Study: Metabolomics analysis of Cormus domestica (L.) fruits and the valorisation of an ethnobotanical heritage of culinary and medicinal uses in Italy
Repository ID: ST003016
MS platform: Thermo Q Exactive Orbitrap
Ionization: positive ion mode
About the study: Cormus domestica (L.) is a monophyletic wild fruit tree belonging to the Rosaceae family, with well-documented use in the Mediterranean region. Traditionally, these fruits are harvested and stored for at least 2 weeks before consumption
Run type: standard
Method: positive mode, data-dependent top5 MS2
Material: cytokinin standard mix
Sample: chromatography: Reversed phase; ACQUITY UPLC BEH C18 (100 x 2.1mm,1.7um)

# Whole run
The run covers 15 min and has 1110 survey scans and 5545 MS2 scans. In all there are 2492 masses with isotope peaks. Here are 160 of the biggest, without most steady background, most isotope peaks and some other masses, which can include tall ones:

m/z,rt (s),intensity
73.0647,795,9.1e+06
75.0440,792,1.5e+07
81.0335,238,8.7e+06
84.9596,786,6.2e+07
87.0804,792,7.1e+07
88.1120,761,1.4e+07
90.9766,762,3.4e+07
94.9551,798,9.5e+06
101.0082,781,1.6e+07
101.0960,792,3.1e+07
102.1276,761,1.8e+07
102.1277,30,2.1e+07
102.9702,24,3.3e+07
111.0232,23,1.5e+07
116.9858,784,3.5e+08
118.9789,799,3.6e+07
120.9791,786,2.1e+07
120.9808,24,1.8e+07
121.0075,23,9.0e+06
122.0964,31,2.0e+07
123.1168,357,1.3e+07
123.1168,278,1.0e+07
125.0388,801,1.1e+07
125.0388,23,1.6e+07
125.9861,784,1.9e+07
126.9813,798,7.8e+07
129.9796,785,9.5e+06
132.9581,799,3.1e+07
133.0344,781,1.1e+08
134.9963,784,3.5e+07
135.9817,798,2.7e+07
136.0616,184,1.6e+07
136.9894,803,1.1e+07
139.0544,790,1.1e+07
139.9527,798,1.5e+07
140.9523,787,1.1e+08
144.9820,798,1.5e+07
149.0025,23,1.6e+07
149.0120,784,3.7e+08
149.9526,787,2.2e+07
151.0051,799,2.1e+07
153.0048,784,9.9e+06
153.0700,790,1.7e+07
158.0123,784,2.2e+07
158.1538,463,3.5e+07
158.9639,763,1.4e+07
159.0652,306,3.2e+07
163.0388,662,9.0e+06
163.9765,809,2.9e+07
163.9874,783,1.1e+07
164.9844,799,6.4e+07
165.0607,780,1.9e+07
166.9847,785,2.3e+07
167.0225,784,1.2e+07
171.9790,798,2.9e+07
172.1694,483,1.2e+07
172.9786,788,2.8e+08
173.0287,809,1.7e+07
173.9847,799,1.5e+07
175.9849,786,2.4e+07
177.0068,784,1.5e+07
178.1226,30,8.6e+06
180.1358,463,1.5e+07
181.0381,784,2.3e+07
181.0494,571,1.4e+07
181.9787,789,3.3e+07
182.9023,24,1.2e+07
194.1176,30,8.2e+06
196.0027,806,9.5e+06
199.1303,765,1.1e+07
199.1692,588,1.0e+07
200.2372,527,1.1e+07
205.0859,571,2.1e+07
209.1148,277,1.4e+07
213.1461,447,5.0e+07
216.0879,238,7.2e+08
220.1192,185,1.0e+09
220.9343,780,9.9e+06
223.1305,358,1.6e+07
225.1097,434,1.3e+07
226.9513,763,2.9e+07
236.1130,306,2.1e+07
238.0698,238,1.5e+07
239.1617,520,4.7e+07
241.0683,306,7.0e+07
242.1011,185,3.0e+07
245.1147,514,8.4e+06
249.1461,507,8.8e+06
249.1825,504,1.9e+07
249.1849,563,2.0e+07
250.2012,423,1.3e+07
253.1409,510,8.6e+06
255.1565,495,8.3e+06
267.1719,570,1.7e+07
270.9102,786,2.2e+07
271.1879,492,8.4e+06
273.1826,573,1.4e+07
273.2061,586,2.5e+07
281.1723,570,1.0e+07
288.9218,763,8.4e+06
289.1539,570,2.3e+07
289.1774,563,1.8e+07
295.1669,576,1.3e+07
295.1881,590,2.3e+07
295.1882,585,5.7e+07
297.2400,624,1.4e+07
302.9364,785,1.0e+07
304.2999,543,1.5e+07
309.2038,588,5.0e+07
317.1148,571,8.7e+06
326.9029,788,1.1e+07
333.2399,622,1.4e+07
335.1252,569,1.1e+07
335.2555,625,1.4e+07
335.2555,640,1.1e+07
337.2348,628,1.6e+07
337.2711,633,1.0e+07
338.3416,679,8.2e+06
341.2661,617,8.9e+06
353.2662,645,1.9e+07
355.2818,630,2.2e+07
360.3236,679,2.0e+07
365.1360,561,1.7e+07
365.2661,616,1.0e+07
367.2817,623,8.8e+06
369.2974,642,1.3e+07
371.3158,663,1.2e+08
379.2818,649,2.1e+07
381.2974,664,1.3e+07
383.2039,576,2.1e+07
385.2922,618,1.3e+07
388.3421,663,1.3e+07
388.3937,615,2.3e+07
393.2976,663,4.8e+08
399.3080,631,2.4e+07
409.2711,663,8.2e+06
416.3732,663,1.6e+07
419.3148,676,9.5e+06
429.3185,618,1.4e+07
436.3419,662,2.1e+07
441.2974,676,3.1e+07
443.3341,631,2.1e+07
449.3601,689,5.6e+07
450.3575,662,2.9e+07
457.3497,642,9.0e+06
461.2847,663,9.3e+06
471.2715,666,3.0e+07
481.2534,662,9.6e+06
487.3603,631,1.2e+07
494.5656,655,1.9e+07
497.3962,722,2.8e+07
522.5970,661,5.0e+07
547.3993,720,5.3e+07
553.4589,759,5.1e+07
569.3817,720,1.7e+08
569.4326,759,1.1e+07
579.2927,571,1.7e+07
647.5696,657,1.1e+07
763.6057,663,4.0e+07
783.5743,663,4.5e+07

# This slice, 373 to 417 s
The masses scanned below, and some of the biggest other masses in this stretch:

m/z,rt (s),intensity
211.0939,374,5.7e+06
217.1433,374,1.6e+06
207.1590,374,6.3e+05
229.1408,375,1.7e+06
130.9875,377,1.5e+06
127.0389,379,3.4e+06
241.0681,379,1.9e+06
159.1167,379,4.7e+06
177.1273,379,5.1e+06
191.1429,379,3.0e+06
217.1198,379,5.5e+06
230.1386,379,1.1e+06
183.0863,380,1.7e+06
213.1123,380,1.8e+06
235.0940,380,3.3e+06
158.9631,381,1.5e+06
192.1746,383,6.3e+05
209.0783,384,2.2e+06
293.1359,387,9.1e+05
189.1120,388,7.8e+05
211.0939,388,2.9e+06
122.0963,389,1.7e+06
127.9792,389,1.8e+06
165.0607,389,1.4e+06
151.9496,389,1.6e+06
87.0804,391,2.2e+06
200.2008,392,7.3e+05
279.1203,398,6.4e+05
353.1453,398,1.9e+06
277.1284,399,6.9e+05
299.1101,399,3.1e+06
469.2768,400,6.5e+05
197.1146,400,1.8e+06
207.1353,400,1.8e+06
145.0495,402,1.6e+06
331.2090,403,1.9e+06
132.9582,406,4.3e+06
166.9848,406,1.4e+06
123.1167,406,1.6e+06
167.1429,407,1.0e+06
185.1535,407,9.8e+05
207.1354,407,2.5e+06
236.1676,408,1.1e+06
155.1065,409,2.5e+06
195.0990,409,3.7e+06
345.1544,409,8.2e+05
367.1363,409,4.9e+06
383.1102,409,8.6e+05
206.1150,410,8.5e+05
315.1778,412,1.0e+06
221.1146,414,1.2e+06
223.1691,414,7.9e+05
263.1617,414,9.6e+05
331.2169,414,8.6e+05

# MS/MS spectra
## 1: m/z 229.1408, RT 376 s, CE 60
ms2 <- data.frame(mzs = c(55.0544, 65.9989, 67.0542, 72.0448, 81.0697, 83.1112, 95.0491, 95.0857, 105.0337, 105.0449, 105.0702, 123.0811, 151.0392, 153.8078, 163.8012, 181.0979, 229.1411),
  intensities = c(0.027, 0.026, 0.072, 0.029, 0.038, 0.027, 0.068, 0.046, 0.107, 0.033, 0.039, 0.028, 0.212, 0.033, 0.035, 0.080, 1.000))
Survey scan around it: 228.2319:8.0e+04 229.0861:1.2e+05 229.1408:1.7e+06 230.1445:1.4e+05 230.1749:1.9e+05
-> Ion formula probably C10H22NaO4+.

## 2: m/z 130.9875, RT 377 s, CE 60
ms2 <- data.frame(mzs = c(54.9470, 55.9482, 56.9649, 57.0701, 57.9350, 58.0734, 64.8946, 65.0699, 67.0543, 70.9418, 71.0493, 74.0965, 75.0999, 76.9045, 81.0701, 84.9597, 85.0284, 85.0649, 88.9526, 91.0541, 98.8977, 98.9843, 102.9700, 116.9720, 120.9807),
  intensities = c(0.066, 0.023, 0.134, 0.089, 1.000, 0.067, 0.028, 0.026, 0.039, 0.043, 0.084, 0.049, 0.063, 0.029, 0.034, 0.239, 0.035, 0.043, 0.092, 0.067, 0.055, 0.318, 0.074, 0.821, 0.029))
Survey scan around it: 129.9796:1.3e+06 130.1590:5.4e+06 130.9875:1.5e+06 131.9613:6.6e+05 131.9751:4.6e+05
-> Likely inorganic or metal-containing ion. The spectrum may be mixed.

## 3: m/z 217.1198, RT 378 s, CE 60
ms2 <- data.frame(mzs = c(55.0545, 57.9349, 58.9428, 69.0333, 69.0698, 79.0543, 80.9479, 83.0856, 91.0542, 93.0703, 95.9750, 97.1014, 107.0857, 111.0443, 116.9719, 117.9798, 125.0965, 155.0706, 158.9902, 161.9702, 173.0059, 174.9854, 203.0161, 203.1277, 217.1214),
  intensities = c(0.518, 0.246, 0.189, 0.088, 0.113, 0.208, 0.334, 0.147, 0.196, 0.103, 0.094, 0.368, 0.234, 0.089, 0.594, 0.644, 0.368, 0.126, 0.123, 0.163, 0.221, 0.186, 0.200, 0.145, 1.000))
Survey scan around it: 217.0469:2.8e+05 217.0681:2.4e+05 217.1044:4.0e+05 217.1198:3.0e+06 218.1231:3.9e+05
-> The ion is C12H18NaO2+. This ion alone may not settle the call.

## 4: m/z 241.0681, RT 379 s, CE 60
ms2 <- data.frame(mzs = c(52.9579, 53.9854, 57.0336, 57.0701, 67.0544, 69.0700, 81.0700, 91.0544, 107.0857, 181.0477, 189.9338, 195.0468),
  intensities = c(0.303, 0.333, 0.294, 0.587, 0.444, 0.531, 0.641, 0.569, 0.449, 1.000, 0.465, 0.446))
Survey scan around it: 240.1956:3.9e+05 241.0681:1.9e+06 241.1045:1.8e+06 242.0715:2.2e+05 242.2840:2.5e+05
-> [M+Na]+ of C9H14O6; best candidate, uncertain: triacetin, CC(=O)OCC(COC(C)=O)OC(C)=O. This scan alone may not settle the call. The spectrum may be mixed.
Structure candidates for C9H14O6 [M+Na]+, most likely first:
triacetin, CC(=O)OCC(COC(C)=O)OC(C)=O: 0.67
none of these: 0.33
Fragment ions:
57.0336: C3H5O+ (C6H9NaO5 lost)
57.0701: C4H9+ (C5H5NaO6 lost)
67.0544: C5H7+ (C4H7NaO6 lost)
69.0700: C5H9+ (C4H5NaO6 lost)
81.0700: C6H9+ (C3H5NaO6 lost)
91.0544: C7H7+
181.0477: C7H10NaO4+ (C2H4O2 lost)

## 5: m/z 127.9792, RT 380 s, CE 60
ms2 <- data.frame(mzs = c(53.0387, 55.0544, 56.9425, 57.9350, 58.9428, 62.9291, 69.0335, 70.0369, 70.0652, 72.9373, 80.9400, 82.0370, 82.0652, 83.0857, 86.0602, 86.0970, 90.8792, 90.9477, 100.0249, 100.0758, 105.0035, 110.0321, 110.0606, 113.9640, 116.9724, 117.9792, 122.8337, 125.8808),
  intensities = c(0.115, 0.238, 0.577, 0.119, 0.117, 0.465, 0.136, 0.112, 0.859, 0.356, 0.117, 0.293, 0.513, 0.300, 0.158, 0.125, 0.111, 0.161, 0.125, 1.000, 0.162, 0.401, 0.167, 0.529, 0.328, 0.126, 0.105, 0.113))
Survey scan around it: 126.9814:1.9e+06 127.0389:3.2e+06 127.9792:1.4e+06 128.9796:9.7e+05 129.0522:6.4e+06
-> Formula: undetermined. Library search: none.

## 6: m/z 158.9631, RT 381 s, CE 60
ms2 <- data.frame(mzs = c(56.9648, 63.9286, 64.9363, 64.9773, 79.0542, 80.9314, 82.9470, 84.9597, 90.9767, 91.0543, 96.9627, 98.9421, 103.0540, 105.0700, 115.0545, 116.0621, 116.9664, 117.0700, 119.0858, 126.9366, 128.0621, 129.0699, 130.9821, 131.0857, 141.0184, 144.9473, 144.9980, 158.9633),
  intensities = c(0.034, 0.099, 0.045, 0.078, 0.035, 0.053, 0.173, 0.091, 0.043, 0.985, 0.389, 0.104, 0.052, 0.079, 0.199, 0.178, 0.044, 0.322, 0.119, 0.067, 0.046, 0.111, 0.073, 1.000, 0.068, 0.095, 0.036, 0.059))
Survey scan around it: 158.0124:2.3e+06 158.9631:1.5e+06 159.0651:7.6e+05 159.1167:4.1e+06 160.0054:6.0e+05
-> Formula: undetermined. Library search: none. The spectrum may be mixed.

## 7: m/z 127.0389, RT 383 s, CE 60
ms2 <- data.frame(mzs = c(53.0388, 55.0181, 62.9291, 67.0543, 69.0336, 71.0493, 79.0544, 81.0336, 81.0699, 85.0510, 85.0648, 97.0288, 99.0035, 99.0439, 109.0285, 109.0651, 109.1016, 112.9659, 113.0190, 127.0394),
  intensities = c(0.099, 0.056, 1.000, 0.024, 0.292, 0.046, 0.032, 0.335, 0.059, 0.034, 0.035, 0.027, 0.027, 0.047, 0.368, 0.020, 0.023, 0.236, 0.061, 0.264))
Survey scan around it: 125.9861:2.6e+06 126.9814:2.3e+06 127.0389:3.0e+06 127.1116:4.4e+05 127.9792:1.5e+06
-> The ion is C6H7O3+. The spectrum may be mixed.

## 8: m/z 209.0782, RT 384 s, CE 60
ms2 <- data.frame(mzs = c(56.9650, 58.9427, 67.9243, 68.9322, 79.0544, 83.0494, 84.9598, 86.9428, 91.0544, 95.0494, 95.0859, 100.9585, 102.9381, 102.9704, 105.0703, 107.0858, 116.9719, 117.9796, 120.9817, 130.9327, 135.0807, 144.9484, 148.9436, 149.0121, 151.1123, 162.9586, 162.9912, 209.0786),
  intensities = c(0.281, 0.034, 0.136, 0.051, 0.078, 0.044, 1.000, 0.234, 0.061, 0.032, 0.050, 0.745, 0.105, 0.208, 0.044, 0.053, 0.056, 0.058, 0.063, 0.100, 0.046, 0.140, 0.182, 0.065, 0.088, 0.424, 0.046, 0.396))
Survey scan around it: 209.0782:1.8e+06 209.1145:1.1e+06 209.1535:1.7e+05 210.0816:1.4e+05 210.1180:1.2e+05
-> Formula: undetermined. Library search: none.

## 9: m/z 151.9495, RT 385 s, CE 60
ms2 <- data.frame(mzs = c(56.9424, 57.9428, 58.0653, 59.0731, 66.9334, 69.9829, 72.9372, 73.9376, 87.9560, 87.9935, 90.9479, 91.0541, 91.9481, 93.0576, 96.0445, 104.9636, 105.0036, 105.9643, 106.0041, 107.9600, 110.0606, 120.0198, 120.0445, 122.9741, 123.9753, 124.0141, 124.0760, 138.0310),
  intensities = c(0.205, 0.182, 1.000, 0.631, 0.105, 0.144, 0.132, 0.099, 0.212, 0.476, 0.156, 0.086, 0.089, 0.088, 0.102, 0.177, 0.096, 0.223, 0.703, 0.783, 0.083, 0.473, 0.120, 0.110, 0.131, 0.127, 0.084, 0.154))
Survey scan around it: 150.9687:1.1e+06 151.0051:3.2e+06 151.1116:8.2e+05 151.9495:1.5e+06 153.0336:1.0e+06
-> Mass differences fit CO2 to 107.9600. Formula: undetermined. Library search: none.

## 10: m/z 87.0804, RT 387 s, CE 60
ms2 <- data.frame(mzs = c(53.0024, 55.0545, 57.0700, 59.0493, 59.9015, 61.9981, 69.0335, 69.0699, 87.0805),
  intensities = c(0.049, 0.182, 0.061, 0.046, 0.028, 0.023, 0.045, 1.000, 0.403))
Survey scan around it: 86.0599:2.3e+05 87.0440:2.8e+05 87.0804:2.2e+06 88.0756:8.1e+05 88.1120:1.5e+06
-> C5H11O+; most likely C5H10O as [M+H]+. No structure assigned.
Structure candidates for C5H10O [M+H]+, most likely first:
Cyclopentanol, OC1CCCC1: 0.25
2-Methyltetrahydrofuran, CC1CCCO1: 0.05
Isoprenol, C=C(C)CCO: 0.04
Tetrahydropyran, C1CCOCC1: 0.03
none of these: 0.63
Fragment ions:
55.0545: C4H7+ (CH4O lost)
57.0700: C4H9+ (CH2O lost)
59.0493: C3H7O+ (C2H4 lost)
69.0699: C5H9+ (H2O lost)
87.0805: C5H11O+ precursor

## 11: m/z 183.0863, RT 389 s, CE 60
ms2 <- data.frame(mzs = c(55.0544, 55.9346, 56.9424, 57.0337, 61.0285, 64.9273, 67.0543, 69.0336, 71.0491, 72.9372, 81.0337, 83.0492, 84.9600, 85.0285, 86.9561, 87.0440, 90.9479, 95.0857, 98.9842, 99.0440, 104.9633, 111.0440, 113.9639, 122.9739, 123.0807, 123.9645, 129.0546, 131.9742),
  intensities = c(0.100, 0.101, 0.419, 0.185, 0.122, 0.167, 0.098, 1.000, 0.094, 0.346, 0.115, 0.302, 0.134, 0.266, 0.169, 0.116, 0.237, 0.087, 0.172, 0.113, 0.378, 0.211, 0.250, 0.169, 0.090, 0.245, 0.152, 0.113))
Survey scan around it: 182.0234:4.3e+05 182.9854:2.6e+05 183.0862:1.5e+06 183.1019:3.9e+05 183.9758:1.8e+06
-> Tentatively Mannitol, OCC(O)C(O)C(O)C(O)CO or a related isomer (C6H14O6, [M+H]+). Some main peaks are unassigned, so the spectrum may be mixed.

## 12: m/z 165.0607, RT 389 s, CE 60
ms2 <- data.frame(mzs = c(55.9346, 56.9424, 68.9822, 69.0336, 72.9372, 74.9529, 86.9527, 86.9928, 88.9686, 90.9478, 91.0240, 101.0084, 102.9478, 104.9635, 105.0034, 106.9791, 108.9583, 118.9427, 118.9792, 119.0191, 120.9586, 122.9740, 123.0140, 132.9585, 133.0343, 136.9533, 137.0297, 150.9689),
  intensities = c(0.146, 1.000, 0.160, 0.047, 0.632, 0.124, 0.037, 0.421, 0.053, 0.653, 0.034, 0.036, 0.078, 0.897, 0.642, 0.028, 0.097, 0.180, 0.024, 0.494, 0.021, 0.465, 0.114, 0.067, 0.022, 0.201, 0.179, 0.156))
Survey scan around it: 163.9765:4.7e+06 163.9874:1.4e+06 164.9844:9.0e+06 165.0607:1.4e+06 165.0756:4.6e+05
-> Likely magnesium adduct ion: MgC4H13O5+. This scan alone may not settle the call. The spectrum may be mixed.

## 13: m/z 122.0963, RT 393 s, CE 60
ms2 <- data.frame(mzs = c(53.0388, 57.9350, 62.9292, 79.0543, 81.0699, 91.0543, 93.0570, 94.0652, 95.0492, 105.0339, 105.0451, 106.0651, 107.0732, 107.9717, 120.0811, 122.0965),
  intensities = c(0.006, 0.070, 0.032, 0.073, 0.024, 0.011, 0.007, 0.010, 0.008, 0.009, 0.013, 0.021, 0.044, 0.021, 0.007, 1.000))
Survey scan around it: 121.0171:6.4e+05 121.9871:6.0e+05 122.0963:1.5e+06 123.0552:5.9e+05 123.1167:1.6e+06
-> The ion is C8H12N+. Class: Pyridines and derivatives.
Fragment ions:
53.0388: C4H5+ (C4H7N lost)
79.0543: C6H7+ (C2H5N lost)
81.0699: C6H9+ (C2H3N lost)
91.0543: C7H7+ (CH5N lost)
94.0652: C6H8N+ (C2H4 lost)
106.0651: C7H8N+ (CH4 lost)
107.0732: C7H9N+•
122.0965: C8H12N+ precursor

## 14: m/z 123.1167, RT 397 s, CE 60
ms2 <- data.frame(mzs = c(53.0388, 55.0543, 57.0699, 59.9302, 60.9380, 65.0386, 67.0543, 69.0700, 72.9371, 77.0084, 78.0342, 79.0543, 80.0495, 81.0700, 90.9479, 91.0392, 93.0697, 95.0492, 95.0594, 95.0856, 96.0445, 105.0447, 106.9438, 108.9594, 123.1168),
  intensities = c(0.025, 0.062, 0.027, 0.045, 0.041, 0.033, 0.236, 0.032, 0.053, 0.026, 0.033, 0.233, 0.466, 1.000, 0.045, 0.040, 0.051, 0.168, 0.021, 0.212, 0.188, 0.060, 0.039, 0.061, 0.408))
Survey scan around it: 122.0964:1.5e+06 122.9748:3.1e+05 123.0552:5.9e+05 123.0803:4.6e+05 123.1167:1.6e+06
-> The ion is C9H15+.
Fragment ions:
55.0543: C4H7+ (C5H8 lost)
67.0543: C5H7+ (C4H8 lost)
79.0543: C6H7+ (C3H8 lost)
81.0700: C6H9+ (C3H6 lost)
93.0697: C7H9+ (C2H6 lost)
95.0856: C7H11+ (C2H4 lost)
123.1168: C9H15+ precursor

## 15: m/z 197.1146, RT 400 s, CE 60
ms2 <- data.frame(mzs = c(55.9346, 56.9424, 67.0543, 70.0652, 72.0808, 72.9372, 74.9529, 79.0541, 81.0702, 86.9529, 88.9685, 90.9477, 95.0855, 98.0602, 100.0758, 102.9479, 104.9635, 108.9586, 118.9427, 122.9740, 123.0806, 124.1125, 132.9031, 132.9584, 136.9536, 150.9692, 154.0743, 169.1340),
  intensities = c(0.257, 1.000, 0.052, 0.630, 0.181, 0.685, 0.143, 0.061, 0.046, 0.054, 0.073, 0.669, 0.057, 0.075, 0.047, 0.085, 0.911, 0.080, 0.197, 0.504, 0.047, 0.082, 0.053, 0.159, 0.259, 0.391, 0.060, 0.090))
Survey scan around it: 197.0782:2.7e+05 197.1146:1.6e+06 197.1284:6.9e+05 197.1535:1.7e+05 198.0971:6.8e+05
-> Formula: undetermined. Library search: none.

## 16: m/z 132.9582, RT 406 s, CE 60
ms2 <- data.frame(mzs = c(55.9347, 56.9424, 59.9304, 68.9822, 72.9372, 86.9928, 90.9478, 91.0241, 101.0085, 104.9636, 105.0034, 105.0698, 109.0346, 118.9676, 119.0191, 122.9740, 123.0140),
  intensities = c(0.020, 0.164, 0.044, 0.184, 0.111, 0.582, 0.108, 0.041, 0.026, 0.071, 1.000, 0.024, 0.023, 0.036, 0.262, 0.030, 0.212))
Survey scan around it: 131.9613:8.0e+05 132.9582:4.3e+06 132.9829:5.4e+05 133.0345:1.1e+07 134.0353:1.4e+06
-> Formula: undetermined. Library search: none. The spectrum may be mixed.

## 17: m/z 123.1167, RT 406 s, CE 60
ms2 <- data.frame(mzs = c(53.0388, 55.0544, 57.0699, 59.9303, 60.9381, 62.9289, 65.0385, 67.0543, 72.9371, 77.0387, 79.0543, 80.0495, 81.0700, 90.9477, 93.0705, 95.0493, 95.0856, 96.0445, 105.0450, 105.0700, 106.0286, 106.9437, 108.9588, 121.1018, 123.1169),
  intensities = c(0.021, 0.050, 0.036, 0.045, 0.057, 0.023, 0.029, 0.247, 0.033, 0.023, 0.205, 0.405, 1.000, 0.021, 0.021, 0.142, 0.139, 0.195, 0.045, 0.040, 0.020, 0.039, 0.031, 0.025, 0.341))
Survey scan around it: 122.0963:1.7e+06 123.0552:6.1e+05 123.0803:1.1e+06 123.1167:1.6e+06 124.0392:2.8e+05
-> The ion is C9H15+.
Fragment ions:
55.0544: C4H7+ (C5H8 lost)
67.0543: C5H7+ (C4H8 lost)
79.0543: C6H7+ (C3H8 lost)
81.0700: C6H9+ (C3H6 lost)
95.0856: C7H11+ (C2H4 lost)
123.1169: C9H15+ precursor

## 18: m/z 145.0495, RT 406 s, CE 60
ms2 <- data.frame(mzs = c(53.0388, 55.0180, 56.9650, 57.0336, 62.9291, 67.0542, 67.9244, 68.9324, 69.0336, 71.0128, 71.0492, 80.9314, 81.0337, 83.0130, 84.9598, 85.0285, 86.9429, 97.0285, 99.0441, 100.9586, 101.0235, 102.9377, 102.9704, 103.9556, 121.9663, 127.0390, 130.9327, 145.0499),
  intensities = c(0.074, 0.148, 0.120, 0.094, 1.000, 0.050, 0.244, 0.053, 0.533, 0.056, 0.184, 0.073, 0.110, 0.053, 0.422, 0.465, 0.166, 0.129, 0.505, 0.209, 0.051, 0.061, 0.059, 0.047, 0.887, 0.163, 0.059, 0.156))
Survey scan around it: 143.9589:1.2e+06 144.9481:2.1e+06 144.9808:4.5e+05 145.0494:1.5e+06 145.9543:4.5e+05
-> The ion is C6H9O4+. Some main peaks are unassigned, so the spectrum may be mixed. The spectrum may be mixed.

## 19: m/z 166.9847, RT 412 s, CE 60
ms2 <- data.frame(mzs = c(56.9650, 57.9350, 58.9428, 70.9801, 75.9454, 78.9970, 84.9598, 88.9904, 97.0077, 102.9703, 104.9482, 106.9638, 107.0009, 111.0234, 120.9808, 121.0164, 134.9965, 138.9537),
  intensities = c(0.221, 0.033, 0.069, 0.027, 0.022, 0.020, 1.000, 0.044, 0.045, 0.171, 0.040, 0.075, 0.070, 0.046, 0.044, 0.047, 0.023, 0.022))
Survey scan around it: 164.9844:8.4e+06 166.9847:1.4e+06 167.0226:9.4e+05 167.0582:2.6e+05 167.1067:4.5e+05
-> Likely inorganic or metal-containing ion. The spectrum may be mixed.

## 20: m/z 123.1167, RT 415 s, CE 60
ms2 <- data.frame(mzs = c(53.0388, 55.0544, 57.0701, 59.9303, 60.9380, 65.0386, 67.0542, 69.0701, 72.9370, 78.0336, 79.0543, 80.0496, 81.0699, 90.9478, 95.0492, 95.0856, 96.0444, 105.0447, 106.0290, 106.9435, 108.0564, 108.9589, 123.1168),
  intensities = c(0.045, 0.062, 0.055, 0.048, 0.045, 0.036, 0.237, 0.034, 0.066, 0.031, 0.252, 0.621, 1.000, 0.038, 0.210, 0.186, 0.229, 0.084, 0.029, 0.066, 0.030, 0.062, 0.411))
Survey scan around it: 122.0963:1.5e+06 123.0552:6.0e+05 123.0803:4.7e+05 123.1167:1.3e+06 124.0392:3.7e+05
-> The ion is C9H15+.
Fragment ions:
53.0388: C4H5+ (C5H10 lost)
55.0544: C4H7+ (C5H8 lost)
57.0701: C4H9+ (C5H6 lost)
67.0542: C5H7+ (C4H8 lost)
79.0543: C6H7+ (C3H8 lost)
81.0699: C6H9+ (C3H6 lost)
95.0856: C7H11+ (C2H4 lost)
123.1168: C9H15+ precursor

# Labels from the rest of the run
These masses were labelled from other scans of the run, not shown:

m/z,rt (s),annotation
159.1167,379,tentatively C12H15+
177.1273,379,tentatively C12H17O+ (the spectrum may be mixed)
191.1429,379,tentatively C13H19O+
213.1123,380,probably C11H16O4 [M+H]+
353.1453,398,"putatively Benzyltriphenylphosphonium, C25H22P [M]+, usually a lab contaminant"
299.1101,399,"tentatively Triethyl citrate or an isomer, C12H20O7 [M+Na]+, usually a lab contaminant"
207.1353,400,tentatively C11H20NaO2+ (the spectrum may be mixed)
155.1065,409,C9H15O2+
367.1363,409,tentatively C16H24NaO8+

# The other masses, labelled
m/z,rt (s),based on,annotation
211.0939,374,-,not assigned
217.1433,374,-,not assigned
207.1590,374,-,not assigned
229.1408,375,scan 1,tentatively C10H22NaO4+
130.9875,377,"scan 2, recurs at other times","probably an inorganic or metal-containing ion (perhaps background, or a peak's tail)"
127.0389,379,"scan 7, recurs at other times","probably C6H7O3+ (the spectrum may be mixed) (perhaps background, or a peak's tail)"
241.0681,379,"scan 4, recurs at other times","tentatively triacetin, C9H14O6 [M+Na]+ (the spectrum may be mixed) (perhaps background, or a peak's tail)"
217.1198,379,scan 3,probably C12H18NaO2+
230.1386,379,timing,probably [M+NH4]+ of the molecule that gives 213.1123 (C11H16O4)
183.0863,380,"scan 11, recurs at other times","tentatively Mannitol or an isomer, C6H14O6 [M+H]+ (the spectrum may be mixed) (perhaps background, or a peak's tail)"
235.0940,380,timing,probably [M+Na]+ of the molecule that gives 213.1123 (C11H16O4)
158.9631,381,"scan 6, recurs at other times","not assigned (perhaps background, or a peak's tail)"
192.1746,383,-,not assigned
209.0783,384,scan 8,not assigned
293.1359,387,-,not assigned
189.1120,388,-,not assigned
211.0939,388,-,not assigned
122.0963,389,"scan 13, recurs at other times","C8H12N+ (perhaps background, or a peak's tail)"
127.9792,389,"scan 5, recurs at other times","not assigned (perhaps background, or a peak's tail)"
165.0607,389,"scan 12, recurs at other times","probably a magnesium adduct ion (perhaps background, or a peak's tail)"
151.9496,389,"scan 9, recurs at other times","not assigned (perhaps background, or a peak's tail)"
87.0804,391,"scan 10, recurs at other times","probably C5H10O [M+H]+ (perhaps background, or a peak's tail)"
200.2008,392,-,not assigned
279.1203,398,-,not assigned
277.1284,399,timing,"probably [M+H]+ of the molecule that gives 299.1101 (tentatively Triethyl citrate or an isomer), usually a lab contaminant"
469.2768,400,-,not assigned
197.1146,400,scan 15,not assigned
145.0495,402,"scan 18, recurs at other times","probably C6H9O4+ (the spectrum may be mixed) (perhaps background, or a peak's tail)"
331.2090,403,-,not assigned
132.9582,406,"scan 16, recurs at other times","not assigned (perhaps background, or a peak's tail)"
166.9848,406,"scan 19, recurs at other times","probably an inorganic or metal-containing ion (perhaps background, or a peak's tail)"
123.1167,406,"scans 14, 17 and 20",C9H15+
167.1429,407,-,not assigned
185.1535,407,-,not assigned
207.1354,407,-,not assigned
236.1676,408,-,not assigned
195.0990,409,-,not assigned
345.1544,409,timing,probably [M+H]+ of the molecule that gives 367.1363 (tentatively C16H24O8)
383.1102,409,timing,probably [M+K]+ of the molecule that gives 367.1363 (tentatively C16H24O8)
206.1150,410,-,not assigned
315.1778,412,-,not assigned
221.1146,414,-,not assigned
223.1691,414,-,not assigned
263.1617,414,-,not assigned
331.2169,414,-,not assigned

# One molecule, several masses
- At 380 s, 3 masses probably come from one molecule, C11H16O4: 213.1123 [M+H]+, 235.0940 [M+Na]+ and 230.1386 [M+NH4]+.
- At 399 s, 2 masses probably come from one molecule, tentatively Triethyl citrate or an isomer (C12H20O7), usually a lab contaminant: 299.1101 [M+Na]+ and 277.1284 [M+H]+.
- At 409 s, 3 masses probably come from one molecule, C16H24O8: 367.1363 [M+Na]+, 345.1544 [M+H]+ and 383.1102 [M+K]+.